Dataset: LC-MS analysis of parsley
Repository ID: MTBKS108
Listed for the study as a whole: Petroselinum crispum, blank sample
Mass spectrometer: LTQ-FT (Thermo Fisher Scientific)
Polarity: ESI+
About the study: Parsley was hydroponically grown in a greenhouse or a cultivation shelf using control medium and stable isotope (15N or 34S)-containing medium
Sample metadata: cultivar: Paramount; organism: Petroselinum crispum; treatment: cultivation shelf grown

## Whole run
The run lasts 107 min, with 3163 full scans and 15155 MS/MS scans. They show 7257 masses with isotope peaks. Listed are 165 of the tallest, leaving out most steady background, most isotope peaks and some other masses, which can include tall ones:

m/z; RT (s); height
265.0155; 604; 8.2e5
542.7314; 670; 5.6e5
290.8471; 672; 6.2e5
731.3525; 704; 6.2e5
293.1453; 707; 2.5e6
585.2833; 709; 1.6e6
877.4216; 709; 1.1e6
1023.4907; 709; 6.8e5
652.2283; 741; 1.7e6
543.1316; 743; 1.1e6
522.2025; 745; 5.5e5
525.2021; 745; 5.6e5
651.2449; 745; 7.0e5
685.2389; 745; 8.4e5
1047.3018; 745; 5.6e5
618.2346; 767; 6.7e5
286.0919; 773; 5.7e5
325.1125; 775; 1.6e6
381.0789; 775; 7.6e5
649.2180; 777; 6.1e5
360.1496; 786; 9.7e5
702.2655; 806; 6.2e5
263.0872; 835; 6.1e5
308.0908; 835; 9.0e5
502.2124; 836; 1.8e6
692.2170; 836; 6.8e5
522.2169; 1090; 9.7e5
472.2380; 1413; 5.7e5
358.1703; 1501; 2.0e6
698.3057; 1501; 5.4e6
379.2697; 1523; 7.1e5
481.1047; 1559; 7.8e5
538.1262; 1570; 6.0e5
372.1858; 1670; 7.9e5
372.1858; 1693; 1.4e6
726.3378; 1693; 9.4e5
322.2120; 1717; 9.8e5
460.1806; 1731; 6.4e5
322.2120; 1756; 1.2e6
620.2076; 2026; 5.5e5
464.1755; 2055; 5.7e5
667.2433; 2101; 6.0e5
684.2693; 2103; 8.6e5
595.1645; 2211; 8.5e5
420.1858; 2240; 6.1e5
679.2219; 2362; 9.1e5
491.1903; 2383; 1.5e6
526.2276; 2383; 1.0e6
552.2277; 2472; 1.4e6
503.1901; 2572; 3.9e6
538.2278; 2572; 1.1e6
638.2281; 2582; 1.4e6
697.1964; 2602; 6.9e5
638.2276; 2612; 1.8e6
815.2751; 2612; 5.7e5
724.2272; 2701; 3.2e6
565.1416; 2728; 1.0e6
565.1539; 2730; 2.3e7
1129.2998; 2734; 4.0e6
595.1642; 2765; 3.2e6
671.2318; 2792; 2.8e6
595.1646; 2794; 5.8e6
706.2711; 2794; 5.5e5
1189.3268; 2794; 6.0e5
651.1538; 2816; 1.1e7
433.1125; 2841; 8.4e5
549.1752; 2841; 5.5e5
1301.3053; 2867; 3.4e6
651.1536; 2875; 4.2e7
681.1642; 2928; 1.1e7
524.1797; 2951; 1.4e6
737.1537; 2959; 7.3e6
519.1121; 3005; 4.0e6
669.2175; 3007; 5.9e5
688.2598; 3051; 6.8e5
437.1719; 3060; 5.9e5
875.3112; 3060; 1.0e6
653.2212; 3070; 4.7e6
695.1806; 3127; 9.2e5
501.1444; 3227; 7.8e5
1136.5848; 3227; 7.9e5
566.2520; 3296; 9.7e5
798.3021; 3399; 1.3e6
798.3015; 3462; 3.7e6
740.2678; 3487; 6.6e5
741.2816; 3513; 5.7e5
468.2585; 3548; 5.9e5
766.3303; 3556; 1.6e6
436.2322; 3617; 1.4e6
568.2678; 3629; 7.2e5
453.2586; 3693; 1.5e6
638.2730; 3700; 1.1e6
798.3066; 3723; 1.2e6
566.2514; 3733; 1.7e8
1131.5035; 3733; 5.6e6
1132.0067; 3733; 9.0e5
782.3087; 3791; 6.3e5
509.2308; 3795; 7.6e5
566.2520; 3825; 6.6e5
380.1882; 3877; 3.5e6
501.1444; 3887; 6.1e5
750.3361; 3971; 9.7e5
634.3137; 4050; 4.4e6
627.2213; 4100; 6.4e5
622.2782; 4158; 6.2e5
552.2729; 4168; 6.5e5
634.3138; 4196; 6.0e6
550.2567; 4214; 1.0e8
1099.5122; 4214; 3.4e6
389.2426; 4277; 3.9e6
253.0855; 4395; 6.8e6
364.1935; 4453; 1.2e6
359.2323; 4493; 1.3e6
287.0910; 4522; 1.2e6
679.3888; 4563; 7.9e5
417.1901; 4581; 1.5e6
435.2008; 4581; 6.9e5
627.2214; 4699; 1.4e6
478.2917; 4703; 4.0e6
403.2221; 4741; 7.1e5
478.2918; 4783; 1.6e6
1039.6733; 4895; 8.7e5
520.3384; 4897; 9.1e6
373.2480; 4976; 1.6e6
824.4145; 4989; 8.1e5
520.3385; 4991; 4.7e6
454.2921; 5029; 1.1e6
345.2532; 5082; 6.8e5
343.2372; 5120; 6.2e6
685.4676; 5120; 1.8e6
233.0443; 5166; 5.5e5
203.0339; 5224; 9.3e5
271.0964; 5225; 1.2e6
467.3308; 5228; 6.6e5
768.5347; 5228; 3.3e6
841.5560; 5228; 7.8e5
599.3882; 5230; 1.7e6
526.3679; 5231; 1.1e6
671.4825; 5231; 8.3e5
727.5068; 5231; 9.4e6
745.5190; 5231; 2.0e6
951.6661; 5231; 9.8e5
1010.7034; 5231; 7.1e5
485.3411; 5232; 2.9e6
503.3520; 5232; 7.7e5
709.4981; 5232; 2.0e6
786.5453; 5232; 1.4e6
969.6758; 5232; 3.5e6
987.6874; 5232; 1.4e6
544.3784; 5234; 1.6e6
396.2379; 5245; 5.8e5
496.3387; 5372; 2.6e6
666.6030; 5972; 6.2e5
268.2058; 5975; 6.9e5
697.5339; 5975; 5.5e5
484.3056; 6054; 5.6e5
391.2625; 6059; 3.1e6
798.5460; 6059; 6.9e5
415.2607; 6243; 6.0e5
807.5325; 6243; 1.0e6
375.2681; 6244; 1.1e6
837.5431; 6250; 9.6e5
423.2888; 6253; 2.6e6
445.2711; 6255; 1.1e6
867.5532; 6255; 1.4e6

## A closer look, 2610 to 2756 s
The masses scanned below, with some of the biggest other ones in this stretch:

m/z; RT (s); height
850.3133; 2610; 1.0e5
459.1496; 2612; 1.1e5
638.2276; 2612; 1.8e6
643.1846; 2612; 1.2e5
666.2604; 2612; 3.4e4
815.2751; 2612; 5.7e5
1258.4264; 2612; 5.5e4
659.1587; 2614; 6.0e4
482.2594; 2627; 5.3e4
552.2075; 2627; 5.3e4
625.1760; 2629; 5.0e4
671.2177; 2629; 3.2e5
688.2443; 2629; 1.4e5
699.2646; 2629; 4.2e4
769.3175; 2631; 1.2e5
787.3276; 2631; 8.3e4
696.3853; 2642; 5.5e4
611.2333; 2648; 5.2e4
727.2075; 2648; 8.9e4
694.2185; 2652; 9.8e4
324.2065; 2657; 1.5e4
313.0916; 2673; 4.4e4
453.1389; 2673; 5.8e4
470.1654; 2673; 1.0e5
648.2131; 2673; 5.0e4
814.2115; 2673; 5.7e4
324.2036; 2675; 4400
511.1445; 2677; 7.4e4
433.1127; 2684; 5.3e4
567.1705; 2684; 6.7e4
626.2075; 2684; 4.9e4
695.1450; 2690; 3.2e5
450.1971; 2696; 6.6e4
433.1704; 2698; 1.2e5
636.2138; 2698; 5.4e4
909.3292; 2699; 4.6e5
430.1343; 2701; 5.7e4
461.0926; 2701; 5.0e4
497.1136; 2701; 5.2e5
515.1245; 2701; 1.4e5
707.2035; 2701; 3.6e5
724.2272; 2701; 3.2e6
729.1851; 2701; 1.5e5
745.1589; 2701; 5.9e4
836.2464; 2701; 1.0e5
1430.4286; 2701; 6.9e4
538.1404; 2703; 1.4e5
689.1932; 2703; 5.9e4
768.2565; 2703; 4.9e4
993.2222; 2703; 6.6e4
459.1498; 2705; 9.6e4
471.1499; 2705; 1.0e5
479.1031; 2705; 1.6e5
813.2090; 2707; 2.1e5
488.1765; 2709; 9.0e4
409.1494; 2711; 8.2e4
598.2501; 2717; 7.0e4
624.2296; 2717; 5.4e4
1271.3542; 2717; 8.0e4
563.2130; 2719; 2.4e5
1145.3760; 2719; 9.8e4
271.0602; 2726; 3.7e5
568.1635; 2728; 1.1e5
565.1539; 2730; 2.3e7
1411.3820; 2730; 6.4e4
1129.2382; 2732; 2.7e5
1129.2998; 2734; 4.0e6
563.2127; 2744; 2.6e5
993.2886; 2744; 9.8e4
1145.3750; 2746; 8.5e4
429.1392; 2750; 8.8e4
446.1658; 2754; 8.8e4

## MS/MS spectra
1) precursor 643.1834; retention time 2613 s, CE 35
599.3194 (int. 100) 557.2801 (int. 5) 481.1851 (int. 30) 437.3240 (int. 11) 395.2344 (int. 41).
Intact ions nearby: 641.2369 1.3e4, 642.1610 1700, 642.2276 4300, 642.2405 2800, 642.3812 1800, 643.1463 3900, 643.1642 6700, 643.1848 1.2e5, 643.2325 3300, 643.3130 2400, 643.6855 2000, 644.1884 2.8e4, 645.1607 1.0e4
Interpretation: Ion formula probably C26H36NaO17+. Another ion of the same compound would help confirm this. Much of the strong signal is not assigned to this ion.

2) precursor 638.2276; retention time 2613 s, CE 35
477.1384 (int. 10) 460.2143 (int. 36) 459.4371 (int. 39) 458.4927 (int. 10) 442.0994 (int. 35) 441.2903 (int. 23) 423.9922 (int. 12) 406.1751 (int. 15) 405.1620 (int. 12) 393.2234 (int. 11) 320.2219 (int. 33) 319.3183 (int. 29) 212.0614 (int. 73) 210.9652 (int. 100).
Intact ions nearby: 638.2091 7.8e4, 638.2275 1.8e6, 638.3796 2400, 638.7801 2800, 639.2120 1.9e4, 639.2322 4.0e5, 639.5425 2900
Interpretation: Elutes with scan 1, and the two masses fit one molecule, C26H36O17, as [M+Na]+ there and [M+NH4]+ here. So this ion is probably C26H40NO17+.

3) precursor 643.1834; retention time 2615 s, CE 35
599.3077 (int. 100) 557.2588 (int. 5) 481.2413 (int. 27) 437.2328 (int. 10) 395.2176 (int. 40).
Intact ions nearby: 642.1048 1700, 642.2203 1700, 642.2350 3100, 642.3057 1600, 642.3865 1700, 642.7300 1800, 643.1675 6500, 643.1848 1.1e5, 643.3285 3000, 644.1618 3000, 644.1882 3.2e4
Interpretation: Ion formula probably C26H36NaO17+. Another ion of the same compound would help confirm this. Much of the strong signal is not assigned to this ion.

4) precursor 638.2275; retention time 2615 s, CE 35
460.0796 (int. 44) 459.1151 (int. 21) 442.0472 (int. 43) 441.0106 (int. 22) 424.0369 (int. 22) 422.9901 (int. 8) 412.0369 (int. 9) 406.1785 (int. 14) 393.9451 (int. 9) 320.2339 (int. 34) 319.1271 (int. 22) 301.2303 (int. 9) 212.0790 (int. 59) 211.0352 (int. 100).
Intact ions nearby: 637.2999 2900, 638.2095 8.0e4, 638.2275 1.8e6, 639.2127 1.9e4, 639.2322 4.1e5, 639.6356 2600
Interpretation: Appears at about the same time as scan 1, and together they fit one molecule, C26H36O17, as [M+Na]+ there and [M+NH4]+ here. So this ion is probably C26H40NO17+.

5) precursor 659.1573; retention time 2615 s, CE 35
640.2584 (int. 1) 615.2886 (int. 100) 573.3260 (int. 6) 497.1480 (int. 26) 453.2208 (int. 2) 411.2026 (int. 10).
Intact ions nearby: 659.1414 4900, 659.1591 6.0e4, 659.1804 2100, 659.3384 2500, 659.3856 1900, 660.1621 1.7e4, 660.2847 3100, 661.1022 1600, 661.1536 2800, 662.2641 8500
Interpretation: Comes out with scan 1, and the two masses fit one molecule, C26H36O17, as [M+Na]+ there and [M+K]+ here. That would make the ion C26H36KO17+.

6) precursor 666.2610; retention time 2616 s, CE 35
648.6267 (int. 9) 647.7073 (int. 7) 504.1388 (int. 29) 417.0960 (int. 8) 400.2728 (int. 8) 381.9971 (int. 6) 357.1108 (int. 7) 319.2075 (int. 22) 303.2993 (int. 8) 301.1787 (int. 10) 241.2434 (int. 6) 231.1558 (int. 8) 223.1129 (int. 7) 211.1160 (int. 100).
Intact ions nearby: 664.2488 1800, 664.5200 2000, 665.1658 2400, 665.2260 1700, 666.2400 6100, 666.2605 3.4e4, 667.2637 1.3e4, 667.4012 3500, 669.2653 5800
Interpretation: No confident match or formula.

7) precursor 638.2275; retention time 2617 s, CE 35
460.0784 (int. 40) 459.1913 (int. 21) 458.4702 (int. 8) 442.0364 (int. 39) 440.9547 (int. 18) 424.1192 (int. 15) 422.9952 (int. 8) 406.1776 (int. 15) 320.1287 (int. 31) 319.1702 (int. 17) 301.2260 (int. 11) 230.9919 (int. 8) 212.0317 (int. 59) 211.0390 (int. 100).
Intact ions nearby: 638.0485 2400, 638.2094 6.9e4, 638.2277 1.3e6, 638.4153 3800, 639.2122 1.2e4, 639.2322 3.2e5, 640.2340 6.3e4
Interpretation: Appears at about the same time as scan 1, and together they fit one molecule, C26H36O17, as [M+Na]+ there and [M+NH4]+ here. So this ion is probably C26H40NO17+.
Peak assignments:
- 211.0390 C13H7O3+
- 212.0317 C9H8O6+•
- 319.1702 C22H23O2+
- 320.1287 C20H18NO3+
- 406.1776 C25H26O5+•

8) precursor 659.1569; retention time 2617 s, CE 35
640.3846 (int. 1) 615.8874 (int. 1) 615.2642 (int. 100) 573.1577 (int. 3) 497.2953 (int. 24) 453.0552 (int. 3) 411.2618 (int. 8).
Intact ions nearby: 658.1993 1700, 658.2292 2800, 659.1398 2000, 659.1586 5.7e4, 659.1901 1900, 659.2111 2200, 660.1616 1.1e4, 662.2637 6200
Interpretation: Comes out with scan 1, and the two masses fit one molecule, C26H36O17, as [M+Na]+ there and [M+K]+ here. So this ion is probably C26H36KO17+.

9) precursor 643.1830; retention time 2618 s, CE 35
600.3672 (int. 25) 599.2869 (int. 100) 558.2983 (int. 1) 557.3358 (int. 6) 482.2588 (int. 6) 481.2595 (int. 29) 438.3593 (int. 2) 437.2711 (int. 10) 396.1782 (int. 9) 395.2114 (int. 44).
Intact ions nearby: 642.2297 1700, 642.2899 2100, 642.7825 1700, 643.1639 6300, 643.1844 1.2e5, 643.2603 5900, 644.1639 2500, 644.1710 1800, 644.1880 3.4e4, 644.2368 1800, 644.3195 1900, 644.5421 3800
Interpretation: Ion formula probably C26H36NaO17+. Another ion of the same compound would help confirm this. Much of the strong signal is not assigned to this ion.

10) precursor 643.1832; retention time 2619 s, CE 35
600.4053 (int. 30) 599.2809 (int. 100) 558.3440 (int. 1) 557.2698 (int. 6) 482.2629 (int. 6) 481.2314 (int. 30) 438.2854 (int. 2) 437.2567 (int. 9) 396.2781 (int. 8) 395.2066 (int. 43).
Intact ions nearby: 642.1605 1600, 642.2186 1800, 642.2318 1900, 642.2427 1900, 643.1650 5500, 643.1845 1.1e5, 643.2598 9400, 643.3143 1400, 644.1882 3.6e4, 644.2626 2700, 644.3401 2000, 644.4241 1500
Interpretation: Ion formula probably C26H36NaO17+. Another ion of the same compound would help confirm this. Much of the strong signal is not assigned to this ion.

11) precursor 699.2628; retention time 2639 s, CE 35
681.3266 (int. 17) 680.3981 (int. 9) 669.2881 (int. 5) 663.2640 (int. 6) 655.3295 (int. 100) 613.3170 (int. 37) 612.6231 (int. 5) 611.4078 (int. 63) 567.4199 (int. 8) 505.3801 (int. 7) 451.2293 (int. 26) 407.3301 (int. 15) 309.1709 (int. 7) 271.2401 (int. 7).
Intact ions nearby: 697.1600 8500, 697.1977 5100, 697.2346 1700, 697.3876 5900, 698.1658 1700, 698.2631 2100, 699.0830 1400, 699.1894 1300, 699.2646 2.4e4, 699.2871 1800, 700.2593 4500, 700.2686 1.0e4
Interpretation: Ion formula probably C34H44NaO14+. Much of the strong signal is not assigned to this ion.

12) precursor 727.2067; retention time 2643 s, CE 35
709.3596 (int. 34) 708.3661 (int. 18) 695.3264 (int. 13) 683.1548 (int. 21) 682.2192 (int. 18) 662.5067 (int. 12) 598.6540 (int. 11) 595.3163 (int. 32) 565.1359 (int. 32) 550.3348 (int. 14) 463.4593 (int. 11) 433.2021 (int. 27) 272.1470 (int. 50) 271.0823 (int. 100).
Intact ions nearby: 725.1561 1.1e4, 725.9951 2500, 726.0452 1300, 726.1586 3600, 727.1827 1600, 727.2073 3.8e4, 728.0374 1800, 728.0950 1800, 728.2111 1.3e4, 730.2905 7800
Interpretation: Ion formula probably C32H39O19+. Much of the strong signal is not assigned to this ion.

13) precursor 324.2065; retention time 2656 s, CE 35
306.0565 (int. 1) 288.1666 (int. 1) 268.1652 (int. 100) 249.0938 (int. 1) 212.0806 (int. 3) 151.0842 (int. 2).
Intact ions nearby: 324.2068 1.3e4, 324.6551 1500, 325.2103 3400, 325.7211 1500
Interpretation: Ion formula C20H26N3O+; adduct and structure open. This scan alone may not settle the call. Much of the strong signal is not assigned to this ion.

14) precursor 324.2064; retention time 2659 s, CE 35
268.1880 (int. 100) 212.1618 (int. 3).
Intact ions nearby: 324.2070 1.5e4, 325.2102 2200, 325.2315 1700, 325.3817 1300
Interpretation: Ion formula C20H26N3O+; adduct and structure open. This scan alone may not settle the call. Much of the strong signal is not assigned to this ion.

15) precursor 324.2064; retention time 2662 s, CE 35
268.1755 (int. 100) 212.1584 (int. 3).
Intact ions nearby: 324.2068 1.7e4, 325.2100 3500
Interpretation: Ion formula C20H26N3O+; adduct and structure open. This scan alone may not settle the call. Much of the strong signal is not assigned to this ion.

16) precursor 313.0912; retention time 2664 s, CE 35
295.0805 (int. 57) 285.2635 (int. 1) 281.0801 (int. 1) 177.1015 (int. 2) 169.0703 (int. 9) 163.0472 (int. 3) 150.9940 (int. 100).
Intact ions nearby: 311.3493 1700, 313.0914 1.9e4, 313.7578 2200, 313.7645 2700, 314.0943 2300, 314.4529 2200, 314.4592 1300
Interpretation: Neutral losses: H2O to 295.0805. Candidate ion formulas, none certain: C13H12F3N4O2+, score 0.20.

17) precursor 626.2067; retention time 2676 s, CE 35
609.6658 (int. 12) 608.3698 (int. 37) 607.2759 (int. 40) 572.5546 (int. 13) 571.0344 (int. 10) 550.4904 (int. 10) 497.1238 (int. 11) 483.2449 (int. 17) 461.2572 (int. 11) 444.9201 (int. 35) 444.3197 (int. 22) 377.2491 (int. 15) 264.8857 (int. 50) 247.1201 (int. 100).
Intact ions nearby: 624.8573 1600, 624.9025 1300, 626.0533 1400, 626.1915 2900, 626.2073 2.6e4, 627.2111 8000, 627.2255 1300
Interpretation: Ion formula probably C28H36NO15+. Much of the strong signal is not assigned to this ion.

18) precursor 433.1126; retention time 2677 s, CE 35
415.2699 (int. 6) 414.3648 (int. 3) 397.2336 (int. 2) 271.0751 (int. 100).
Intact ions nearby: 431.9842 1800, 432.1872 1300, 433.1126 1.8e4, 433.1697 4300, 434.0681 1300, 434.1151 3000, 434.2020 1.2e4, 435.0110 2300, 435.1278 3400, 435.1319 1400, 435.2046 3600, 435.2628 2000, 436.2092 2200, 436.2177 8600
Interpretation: Ion formula probably C21H21O10+. This scan alone may not settle the call.
Peak assignments:
- 271.0751 C19H11O2+

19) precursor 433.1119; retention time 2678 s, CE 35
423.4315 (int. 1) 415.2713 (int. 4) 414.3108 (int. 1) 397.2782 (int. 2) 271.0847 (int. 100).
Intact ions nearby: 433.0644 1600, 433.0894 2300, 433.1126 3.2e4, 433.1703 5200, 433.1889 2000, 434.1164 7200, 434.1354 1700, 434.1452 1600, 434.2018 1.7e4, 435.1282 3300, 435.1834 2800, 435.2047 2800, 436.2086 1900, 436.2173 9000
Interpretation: Ion formula probably C21H21O10+. This scan alone may not settle the call. Much of the strong signal is not assigned to this ion.

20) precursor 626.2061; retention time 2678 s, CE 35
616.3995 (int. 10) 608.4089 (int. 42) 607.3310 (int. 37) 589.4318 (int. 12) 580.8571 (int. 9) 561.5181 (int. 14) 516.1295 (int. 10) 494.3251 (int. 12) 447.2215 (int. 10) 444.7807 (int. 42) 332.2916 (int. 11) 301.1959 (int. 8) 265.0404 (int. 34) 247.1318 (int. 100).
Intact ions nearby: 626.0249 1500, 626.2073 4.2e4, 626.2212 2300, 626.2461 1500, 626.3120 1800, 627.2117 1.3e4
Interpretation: Ion formula probably C28H36NO15+. This scan alone may not settle the call. Much of the strong signal is not assigned to this ion.

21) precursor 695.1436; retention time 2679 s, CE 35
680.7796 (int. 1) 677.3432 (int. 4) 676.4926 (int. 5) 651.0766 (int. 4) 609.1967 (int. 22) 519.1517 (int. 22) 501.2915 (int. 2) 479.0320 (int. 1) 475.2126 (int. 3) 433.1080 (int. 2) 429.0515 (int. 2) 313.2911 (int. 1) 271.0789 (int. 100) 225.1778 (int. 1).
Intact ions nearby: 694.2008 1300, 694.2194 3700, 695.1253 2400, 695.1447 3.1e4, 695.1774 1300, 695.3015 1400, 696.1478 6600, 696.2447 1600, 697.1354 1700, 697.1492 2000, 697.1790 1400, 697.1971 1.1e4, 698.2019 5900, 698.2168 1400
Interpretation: Candidate ion formulas, none certain: C22H37N2O19P2+, score 0.10.

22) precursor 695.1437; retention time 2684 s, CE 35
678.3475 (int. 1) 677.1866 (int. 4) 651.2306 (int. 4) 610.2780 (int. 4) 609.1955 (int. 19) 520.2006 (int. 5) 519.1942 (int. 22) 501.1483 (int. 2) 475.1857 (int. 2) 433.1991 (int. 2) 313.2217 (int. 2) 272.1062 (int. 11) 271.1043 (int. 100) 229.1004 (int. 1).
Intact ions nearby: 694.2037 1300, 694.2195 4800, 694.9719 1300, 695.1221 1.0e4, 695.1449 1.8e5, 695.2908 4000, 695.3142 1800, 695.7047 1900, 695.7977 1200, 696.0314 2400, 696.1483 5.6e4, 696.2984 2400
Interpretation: Unknown.

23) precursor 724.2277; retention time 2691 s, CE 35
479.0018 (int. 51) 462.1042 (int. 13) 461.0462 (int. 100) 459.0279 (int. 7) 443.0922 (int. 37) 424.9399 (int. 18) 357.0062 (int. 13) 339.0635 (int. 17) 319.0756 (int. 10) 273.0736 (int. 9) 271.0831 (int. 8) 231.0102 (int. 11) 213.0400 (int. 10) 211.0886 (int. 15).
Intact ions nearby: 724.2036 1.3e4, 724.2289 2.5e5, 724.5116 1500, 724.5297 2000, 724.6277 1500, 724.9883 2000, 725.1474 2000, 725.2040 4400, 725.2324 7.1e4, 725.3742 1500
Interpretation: No confident match or formula.

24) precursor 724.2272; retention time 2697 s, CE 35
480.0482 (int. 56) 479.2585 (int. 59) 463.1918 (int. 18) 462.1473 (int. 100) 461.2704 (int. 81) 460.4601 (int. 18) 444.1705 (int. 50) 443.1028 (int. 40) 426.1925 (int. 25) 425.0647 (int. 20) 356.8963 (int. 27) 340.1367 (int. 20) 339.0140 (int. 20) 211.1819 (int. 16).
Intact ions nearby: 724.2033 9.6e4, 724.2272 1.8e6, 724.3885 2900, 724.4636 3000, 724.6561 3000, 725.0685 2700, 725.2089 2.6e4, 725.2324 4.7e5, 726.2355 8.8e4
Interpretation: Unassigned.

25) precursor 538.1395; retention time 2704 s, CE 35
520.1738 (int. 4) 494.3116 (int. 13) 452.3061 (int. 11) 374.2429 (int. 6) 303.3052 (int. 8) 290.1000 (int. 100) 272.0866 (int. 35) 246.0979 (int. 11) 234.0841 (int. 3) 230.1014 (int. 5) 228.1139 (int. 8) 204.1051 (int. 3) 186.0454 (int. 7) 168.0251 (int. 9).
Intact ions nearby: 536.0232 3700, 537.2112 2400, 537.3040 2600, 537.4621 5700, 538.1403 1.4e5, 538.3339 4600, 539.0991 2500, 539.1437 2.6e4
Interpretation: Candidate ion formulas, none certain: C28H23F3N3O3S+, score 0.33.

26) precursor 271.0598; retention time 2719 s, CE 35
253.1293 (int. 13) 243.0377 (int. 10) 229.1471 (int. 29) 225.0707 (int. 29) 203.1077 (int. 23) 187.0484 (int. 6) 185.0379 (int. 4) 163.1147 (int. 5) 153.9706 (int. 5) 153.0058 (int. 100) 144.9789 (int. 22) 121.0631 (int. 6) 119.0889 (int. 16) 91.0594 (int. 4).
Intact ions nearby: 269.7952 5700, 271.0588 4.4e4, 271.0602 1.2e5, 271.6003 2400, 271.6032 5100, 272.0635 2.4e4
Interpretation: Ion formula probably C15H11O5+. This scan alone may not settle the call. Much of the strong signal is not assigned to this ion.

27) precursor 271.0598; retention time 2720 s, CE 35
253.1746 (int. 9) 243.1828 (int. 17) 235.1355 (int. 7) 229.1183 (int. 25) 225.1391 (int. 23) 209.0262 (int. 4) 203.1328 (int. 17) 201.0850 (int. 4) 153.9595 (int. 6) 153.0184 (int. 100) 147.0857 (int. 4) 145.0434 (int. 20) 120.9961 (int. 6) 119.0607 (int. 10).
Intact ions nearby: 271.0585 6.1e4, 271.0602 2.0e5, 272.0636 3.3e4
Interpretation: Ion formula probably C15H11O5+.

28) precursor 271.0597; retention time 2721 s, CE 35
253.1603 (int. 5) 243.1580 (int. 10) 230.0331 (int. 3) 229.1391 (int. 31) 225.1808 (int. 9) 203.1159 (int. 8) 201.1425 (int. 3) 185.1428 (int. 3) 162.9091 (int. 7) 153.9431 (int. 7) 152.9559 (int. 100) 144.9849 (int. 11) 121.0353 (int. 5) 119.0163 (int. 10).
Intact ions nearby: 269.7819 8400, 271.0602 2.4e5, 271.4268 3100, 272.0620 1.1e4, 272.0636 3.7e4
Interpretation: Ion formula probably C15H11O5+. This scan alone may not settle the call. Much of the strong signal is not assigned to this ion.

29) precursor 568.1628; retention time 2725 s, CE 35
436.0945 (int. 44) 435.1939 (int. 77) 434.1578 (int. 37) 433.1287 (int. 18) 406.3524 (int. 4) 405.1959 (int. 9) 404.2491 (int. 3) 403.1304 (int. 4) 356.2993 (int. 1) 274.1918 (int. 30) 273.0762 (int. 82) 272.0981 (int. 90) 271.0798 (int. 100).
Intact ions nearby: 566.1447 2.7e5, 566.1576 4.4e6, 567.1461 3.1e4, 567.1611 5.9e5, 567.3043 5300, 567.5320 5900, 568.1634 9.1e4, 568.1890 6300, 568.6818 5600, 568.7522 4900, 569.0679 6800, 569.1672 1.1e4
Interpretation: Candidate ion formulas, none certain: C17H34N3O16S+, score 0.27.

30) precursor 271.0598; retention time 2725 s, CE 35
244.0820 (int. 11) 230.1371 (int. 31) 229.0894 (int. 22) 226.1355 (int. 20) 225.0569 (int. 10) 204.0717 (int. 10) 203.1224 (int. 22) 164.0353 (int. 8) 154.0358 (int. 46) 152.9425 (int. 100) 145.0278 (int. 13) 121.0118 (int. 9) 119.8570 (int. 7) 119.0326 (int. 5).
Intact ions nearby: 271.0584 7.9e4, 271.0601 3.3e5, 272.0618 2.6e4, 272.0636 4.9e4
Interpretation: Ion formula probably C15H11O5+. This scan alone may not settle the call.

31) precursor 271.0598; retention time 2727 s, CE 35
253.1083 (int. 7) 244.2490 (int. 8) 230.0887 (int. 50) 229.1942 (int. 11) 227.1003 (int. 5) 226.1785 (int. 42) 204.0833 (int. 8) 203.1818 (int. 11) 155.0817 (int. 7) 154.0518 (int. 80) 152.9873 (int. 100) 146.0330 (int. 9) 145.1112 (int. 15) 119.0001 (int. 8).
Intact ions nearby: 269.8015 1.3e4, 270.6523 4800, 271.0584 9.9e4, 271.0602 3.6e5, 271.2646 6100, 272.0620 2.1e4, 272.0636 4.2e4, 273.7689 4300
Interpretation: Ion formula probably C15H11O5+. This scan alone may not settle the call.

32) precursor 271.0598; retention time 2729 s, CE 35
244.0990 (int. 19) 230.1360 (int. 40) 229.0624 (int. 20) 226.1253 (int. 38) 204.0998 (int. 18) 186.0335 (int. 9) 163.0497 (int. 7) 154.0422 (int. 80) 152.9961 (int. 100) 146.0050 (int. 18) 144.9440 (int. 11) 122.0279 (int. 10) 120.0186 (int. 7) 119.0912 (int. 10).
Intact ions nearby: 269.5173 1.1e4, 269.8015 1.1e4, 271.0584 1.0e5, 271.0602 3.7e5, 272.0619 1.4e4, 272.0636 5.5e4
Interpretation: Ion formula probably C15H11O5+. This scan alone may not settle the call.

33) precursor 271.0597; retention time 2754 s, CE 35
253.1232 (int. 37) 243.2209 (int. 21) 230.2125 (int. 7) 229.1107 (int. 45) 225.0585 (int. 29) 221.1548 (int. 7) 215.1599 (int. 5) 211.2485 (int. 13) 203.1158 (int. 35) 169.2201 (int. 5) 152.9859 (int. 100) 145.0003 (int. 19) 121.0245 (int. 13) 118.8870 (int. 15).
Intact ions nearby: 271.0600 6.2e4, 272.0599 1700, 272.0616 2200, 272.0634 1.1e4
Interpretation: Ion formula probably C15H11O5+. Possibly formed in the source. Much of the strong signal is not assigned to this ion.

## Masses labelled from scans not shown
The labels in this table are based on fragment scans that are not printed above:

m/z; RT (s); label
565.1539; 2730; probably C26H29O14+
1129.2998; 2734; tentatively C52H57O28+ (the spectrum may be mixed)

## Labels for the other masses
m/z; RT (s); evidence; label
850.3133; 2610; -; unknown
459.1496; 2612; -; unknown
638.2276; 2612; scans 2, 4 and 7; tentatively C26H40NO17+, which with 643.1846, 659.1587 and 1258.4264 fits [M+NH4]+ of C26H36O17
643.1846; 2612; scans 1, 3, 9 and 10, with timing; probably [M+Na]+ of the molecule that gives 638.2276 (tentatively C26H36O17)
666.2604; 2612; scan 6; unknown
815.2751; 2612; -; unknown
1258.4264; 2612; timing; probably [2M+NH4]+ of the molecule that gives 638.2276 (tentatively C26H36O17)
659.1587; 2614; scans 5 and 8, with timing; probably [M+K]+ of the molecule that gives 638.2276 (tentatively C26H36O17)
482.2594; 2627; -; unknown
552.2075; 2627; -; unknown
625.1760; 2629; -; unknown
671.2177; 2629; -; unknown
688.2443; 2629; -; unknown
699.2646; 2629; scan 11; tentatively C34H44NaO14+ (the spectrum may be mixed)
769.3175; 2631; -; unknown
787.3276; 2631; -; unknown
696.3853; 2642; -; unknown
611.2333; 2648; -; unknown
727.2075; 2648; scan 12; tentatively C32H39O19+ (the spectrum may be mixed)
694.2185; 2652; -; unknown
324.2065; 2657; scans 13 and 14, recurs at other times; probably C20H26N3O+ (the spectrum may be mixed) (perhaps background, or a peak's tail)
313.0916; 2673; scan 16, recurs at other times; unknown (perhaps background, or a peak's tail)
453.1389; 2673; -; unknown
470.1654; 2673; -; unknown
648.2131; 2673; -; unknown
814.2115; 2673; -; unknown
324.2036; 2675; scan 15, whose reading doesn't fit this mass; unknown
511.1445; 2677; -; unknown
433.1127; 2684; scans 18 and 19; tentatively C21H21O10+
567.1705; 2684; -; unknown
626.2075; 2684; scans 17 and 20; tentatively C28H36NO15+ (the spectrum may be mixed)
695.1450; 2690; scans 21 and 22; unknown
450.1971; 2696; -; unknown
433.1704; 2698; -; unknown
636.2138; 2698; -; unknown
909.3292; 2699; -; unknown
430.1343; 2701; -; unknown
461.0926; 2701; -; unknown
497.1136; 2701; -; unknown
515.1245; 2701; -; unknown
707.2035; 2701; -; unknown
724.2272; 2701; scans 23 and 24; unknown
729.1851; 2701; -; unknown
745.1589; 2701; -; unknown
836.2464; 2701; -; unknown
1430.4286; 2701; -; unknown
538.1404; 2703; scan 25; unknown
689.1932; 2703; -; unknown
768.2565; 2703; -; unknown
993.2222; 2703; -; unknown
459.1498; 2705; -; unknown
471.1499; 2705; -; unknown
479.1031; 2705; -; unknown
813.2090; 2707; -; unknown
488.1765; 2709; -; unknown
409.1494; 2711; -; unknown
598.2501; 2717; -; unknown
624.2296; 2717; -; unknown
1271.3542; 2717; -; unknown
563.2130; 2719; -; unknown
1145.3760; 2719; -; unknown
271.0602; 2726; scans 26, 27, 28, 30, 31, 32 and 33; tentatively C15H11O5+ (the spectrum may be mixed)
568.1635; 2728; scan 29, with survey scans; probably an isotope peak of 565.1539
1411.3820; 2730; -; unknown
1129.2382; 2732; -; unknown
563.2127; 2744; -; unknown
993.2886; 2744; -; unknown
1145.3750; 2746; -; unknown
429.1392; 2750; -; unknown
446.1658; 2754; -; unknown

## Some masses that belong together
- At 2612 s, 4 masses probably come from one molecule, C26H36O17: 638.2276 [M+NH4]+, 643.1846 [M+Na]+, 659.1587 [M+K]+ and 1258.4264 [2M+NH4]+.